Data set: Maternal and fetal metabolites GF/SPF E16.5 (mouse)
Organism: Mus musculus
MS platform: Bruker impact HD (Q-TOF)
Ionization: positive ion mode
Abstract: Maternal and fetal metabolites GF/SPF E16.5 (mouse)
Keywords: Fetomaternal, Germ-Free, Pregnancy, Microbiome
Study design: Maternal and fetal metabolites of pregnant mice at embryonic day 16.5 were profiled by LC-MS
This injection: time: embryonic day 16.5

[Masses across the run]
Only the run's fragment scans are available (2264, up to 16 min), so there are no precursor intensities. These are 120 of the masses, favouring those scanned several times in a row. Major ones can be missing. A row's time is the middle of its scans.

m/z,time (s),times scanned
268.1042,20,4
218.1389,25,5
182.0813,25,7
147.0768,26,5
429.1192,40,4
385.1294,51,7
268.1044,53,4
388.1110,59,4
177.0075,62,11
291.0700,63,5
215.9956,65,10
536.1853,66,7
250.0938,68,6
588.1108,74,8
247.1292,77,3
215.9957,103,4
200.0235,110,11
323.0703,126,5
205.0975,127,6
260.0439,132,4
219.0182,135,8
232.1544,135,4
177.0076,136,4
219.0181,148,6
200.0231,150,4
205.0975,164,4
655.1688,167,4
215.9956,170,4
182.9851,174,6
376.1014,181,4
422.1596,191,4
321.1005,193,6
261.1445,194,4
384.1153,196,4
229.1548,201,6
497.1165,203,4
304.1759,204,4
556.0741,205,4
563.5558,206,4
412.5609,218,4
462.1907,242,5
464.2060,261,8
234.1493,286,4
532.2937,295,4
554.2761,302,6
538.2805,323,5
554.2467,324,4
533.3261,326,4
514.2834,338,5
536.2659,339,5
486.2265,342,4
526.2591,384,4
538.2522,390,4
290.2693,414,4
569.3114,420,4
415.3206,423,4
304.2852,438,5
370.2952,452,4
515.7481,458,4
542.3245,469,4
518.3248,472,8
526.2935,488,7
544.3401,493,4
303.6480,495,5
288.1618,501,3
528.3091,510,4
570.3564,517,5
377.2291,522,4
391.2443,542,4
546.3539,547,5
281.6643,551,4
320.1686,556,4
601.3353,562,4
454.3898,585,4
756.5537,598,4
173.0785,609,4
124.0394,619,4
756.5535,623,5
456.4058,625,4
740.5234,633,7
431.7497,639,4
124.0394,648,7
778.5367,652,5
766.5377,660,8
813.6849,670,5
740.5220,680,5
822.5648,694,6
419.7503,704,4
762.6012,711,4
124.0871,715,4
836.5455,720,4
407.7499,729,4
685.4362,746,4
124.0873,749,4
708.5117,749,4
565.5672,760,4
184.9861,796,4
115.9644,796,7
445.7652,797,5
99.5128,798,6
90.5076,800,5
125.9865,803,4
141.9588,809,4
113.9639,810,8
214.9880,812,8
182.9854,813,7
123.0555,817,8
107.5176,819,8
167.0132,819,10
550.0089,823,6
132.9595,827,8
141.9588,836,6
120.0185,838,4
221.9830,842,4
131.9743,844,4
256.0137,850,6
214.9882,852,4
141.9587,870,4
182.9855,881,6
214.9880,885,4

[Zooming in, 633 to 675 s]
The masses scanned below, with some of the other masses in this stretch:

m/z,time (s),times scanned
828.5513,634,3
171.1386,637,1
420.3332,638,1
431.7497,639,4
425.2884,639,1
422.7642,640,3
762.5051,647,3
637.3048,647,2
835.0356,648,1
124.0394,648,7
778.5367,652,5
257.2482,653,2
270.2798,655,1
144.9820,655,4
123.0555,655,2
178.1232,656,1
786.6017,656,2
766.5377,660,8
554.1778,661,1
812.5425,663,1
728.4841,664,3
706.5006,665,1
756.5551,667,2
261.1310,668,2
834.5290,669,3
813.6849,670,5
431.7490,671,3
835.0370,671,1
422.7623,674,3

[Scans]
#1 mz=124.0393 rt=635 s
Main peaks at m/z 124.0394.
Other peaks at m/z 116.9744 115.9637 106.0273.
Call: Ion formula C6H6NO2+; adduct and structure open.

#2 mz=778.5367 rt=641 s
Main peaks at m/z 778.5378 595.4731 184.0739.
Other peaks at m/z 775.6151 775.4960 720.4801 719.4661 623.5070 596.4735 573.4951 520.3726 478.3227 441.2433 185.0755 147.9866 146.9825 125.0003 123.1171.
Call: Ion C44H77NO8P+, likely [M+H]+ of C44H76NO8P; structure open.
Fragment ions:
184.0739 = C5H15NO4P+
595.4731 = C39H63O4+ loss of C5H14NO4P
719.4661 = C41H68O8P+ loss of C3H9N
778.5378 = C44H77NO8P+ precursor

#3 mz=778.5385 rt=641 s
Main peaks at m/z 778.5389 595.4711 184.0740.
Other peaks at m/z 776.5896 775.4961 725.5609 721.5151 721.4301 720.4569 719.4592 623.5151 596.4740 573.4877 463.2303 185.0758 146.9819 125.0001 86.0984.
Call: [M+H]+ of PC 36:6, C44H76NO8P.
Fragment ions:
184.0740 = C5H15NO4P+
573.4877 = C37H65O4+
720.4569 = C40H67NO8P+ loss of C4H10
778.5389 = C44H77NO8P+ precursor

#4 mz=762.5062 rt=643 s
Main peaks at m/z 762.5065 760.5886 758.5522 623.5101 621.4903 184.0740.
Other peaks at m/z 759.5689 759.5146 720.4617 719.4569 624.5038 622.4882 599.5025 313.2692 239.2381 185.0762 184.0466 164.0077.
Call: Ion formula C41H74NNaO8P+; adduct and structure open. Class: Glycerophospholipids. This ion alone may not settle the call.
Fragment ions:
164.0077 = C2H8NNaO4P+
621.4903 = C37H68NO4P+•
762.5065 = C41H74NNaO8P+ precursor

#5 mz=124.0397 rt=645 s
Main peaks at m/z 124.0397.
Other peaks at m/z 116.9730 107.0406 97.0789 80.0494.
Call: Ion formula probably C6H6NO2+.

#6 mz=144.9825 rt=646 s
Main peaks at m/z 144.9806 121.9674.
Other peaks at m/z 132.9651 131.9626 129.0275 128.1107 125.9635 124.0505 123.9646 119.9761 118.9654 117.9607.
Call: Likely inorganic or metal-containing ion.

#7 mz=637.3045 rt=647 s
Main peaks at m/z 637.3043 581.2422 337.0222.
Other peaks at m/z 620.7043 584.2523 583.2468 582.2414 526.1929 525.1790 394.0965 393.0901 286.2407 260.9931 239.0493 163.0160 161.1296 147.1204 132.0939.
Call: Ion formula probably C33H51O8P2+.
Structure candidates for C33H50O8P2 [M+H]+, most likely first:
CC(C)(C)c1ccc(OP2(=O)OCC3(CO2)COP(=O)(Oc2ccc(C(C)(C)C)cc2C(C)(C)C)OC3)c(C(C)(C)C)c1 0.44
not listed 0.56
Fragment ions:
163.0160 = C5H8O4P+
260.9931 = C5H11O8P2+
337.0222 = C11H15O8P2+
525.1790 = C25H35O8P2+ loss of C8H16
581.2422 = C29H43O8P2+ loss of C4H8

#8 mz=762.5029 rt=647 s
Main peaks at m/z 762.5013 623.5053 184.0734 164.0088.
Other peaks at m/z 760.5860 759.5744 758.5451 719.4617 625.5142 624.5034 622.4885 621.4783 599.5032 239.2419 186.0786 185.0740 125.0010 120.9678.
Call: Ion formula probably C41H74NNaO8P+. Class: Glycerophospholipids.
Fragment ions:
120.9678 = C2H2O4P+
164.0088 = C2H8NNaO4P+
623.5053 = C37H70NO4P+•
625.5142 = C39H70NaO4+ loss of C2H4NO4P
719.4617 = C39H69NaO8P+ loss of C2H5N
762.5013 = C41H74NNaO8P+ precursor

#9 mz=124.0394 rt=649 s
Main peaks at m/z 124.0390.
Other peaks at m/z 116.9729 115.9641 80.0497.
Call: Ion formula C6H6NO2+; adduct and structure open.

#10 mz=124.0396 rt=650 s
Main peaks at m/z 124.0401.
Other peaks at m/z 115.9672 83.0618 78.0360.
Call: Ion formula probably C6H6NO2+.

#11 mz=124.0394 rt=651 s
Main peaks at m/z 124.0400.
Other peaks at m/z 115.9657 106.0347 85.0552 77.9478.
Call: Ion formula probably C6H6NO2+.

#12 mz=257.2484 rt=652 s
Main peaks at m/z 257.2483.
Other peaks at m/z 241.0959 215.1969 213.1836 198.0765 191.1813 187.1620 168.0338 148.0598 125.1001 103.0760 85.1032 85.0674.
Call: Ion C16H33O2+, likely [M+H]+ of C16H32O2; structure open.

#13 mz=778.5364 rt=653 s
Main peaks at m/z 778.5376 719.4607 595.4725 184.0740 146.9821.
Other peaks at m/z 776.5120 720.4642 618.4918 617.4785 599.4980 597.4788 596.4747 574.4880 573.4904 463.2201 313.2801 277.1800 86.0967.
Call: Ion formula probably C42H78NNaO8P+. Class: Glycerophospholipids. This scan alone may not settle the call.
Fragment ions:
86.0967 = C5H12N+
146.9821 = C2H5NaO4P+
277.1800 = C17H25O3+
463.2201 = C23H37NaO6P+
719.4607 = C39H69NaO8P+ loss of C3H9N
778.5376 = C42H78NNaO8P+ precursor

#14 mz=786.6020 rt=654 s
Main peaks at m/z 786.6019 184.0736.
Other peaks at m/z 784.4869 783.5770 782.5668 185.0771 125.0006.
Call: PC 36:2, C44H84NO8P, [M+H]+; phosphatidylcholine by its class-specific fragments. Sum composition; the individual chains are not resolved.
Fragment ions:
184.0736 = C5H15NO4P+
786.6019 = C44H85NO8P+ precursor

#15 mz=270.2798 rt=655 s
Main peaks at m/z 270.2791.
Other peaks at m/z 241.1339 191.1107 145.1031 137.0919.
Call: Ion formula probably C17H36NO+.

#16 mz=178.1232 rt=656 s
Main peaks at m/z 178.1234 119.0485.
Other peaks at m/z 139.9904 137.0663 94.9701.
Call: Ion formula probably C11H16NO+.
Fragment ions:
119.0485 = C8H7O+ loss of C3H9N
178.1234 = C11H16NO+ precursor

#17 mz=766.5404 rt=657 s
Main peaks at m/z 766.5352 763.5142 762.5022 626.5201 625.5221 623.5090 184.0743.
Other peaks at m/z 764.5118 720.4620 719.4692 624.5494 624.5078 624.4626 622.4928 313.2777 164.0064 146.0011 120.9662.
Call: Ion formula C43H77NO8P+; adduct and structure open. Class: Glycerophospholipids.
Fragment ions:
146.0011 = C4H5NO3P+
184.0743 = C5H15NO4P+
313.2777 = C22H35N+•
624.4626 = C32H67NO8P+ loss of C11H10
625.5221 = C41H69O4+ loss of C2H8NO4P
766.5352 = C43H77NO8P+ precursor

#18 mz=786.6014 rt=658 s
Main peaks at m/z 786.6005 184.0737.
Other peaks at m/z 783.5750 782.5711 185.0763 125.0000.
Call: [M+H]+ of PC 36:2, C44H84NO8P (rule-based lipid annotation).
Fragment ions:
184.0737 = C5H15NO4P+
786.6005 = C44H85NO8P+ precursor

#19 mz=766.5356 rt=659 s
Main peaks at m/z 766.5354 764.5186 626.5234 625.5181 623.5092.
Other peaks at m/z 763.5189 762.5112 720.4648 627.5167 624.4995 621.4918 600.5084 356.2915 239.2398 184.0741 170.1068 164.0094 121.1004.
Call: Ion formula probably C43H77NO8P+. This scan alone may not settle the call.
Fragment ions:
121.1004 = C9H13+
184.0741 = C5H15NO4P+
625.5181 = C41H69O4+ loss of C2H8NO4P
766.5354 = C43H77NO8P+ precursor

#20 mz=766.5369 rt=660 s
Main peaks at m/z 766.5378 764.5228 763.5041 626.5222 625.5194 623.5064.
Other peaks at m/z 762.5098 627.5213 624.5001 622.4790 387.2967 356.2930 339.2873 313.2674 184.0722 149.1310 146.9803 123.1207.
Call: Ion formula C43H77NO8P+; adduct and structure open.
Fragment ions:
623.5064 = C41H67O4+
624.5001 = C40H66NO4+
625.5194 = C41H69O4+ loss of C2H8NO4P
766.5378 = C43H77NO8P+ precursor

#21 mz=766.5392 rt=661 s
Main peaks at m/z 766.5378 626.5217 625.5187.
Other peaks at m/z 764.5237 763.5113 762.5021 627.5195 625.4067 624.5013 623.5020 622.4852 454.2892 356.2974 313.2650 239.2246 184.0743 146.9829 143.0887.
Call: Ion formula C43H77NO8P+; adduct and structure open. Class: Glycerophospholipids.
Fragment ions:
184.0743 = C5H15NO4P+
624.5013 = C40H66NO4+
625.5187 = C41H69O4+ loss of C2H8NO4P
766.5378 = C43H77NO8P+ precursor

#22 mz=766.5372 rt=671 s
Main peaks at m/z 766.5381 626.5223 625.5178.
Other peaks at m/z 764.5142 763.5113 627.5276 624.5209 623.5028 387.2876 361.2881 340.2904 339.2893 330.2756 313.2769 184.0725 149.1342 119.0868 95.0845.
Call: phosphatidylethanolamine; PE 38:5; C43H76NO8P; [M+H]+.
Fragment ions:
339.2893 = C21H39O3+
766.5381 = C43H77NO8P+ precursor

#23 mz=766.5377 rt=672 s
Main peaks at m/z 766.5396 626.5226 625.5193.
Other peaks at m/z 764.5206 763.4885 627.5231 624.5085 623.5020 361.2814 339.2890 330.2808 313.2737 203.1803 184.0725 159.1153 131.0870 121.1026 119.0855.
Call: Ion formula C43H77NO8P+; adduct and structure open. Class: Glycerophospholipids.
Fragment ions:
184.0725 = C5H15NO4P+
339.2890 = C21H39O3+
625.5193 = C41H69O4+ loss of C2H8NO4P
766.5396 = C43H77NO8P+ precursor

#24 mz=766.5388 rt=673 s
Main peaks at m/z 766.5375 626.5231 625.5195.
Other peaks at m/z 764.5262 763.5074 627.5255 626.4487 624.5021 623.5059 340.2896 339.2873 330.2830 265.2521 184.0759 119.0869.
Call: PE 38:5, C43H76NO8P, [M+H]+; phosphatidylethanolamine by its class-specific fragments. Sum composition; the individual chains are not resolved.
Fragment ions:
623.5059 = C41H67O4+
625.5195 = C41H69O4+ loss of C2H8NO4P
766.5375 = C43H77NO8P+ precursor

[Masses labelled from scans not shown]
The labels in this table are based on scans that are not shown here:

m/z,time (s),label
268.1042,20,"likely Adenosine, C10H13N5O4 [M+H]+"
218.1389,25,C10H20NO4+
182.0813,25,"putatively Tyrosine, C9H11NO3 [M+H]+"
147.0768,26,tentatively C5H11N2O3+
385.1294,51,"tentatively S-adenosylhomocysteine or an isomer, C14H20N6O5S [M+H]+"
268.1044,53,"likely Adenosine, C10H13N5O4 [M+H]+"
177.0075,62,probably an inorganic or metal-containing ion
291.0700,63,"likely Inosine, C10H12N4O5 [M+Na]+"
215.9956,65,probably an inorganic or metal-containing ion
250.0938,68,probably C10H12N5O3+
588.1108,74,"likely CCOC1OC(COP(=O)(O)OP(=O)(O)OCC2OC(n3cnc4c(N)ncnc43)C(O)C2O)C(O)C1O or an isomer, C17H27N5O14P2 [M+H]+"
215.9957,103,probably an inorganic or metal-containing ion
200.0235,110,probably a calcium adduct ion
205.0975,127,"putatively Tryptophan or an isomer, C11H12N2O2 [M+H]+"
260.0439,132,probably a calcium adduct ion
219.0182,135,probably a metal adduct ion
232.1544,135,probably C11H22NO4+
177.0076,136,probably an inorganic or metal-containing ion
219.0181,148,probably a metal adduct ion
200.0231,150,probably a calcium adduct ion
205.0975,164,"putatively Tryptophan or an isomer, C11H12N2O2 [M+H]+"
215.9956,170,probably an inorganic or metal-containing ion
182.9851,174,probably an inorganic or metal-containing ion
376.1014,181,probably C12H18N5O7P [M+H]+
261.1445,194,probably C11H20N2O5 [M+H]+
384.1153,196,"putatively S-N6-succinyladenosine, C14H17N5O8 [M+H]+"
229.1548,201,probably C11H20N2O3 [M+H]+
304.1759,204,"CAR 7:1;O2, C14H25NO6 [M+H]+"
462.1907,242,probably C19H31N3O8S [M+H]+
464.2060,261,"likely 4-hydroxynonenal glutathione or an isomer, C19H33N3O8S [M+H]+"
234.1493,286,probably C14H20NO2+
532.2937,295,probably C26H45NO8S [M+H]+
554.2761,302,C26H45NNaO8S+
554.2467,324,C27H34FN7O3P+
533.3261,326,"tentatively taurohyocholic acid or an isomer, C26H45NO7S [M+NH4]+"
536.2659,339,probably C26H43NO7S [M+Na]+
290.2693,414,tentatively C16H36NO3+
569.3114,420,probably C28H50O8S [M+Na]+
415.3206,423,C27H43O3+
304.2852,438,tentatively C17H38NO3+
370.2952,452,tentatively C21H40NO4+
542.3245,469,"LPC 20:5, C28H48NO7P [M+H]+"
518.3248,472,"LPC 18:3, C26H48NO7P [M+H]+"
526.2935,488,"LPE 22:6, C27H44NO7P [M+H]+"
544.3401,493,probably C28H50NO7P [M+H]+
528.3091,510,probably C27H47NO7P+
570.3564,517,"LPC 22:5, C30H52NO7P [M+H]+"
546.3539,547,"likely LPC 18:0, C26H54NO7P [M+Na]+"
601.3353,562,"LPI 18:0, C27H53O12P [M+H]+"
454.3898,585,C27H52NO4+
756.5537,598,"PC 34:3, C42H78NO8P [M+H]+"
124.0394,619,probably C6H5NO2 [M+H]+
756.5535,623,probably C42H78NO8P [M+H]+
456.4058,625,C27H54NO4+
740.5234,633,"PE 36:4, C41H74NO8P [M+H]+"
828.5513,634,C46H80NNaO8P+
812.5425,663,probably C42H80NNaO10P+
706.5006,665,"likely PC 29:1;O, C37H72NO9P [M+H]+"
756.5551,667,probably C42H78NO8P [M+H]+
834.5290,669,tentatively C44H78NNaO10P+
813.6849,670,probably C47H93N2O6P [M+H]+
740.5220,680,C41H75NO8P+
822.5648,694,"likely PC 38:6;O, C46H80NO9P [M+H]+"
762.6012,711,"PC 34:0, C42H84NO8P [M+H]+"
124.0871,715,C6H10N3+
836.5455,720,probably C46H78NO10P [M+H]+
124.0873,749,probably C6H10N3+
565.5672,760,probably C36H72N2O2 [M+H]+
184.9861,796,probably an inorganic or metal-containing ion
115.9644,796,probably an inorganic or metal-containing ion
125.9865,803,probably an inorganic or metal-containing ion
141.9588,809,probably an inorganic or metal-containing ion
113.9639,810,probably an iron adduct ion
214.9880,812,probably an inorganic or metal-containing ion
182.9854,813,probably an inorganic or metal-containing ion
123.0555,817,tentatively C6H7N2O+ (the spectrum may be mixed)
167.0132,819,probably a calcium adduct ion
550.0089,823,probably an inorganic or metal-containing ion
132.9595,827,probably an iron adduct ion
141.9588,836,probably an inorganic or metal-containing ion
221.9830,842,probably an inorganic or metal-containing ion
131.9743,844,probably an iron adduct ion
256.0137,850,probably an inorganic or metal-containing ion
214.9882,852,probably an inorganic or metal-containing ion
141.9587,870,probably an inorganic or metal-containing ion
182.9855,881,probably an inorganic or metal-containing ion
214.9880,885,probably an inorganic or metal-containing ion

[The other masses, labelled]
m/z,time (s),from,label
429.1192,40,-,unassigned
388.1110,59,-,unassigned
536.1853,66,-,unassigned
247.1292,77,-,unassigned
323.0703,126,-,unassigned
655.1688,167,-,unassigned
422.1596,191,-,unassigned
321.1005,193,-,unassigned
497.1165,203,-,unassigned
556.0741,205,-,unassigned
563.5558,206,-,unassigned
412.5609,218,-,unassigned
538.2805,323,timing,probably [M+Na]+ of the molecule that gives 533.3261 (tentatively taurohyocholic acid or an isomer)
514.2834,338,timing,probably [M+H]+ of the molecule that gives 536.2659 (C26H43NO7S)
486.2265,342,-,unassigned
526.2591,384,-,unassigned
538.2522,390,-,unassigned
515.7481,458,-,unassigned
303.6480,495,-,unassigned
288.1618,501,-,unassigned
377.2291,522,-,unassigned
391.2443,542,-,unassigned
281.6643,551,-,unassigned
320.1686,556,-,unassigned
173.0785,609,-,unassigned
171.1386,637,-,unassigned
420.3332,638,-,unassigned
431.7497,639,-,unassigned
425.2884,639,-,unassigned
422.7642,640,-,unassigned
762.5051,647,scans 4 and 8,probably C41H74NNaO8P+
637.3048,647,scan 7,tentatively C33H51O8P2+
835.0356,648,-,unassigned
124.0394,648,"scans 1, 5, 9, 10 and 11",probably C6H6NO2+
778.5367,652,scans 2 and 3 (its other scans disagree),"PC 36:6, C44H76NO8P [M+H]+"
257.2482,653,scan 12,probably C16H32O2 [M+H]+
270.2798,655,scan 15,tentatively C17H36NO+
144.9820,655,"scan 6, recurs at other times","probably an inorganic or metal-containing ion (perhaps background, or a peak's tail)"
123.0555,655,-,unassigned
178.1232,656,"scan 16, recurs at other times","tentatively C11H16NO+ (perhaps background, or a peak's tail)"
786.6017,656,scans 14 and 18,"PC 36:2, C44H84NO8P [M+H]+"
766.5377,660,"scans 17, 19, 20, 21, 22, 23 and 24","PE 38:5, C43H76NO8P [M+H]+"
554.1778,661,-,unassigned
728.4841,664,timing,probably [M+Na]+ of the molecule that gives 706.5006 (likely PC 29:1;O)
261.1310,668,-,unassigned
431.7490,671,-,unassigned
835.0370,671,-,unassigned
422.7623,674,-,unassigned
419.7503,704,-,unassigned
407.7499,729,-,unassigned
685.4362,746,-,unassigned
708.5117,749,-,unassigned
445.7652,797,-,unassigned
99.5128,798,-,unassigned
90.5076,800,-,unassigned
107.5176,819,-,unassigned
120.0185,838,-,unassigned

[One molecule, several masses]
- At 326 s, 2 masses probably come from one molecule, tentatively taurohyocholic acid or an isomer (C26H45NO7S): 533.3261 [M+NH4]+ and 538.2805 [M+Na]+.
- At 339 s, 2 masses probably come from one molecule, C26H43NO7S: 536.2659 [M+Na]+ and 514.2834 [M+H]+.
- At 665 s, 2 masses probably come from one molecule, likely PC 29:1;O (C37H72NO9P): 706.5006 [M+H]+ and 728.4841 [M+Na]+.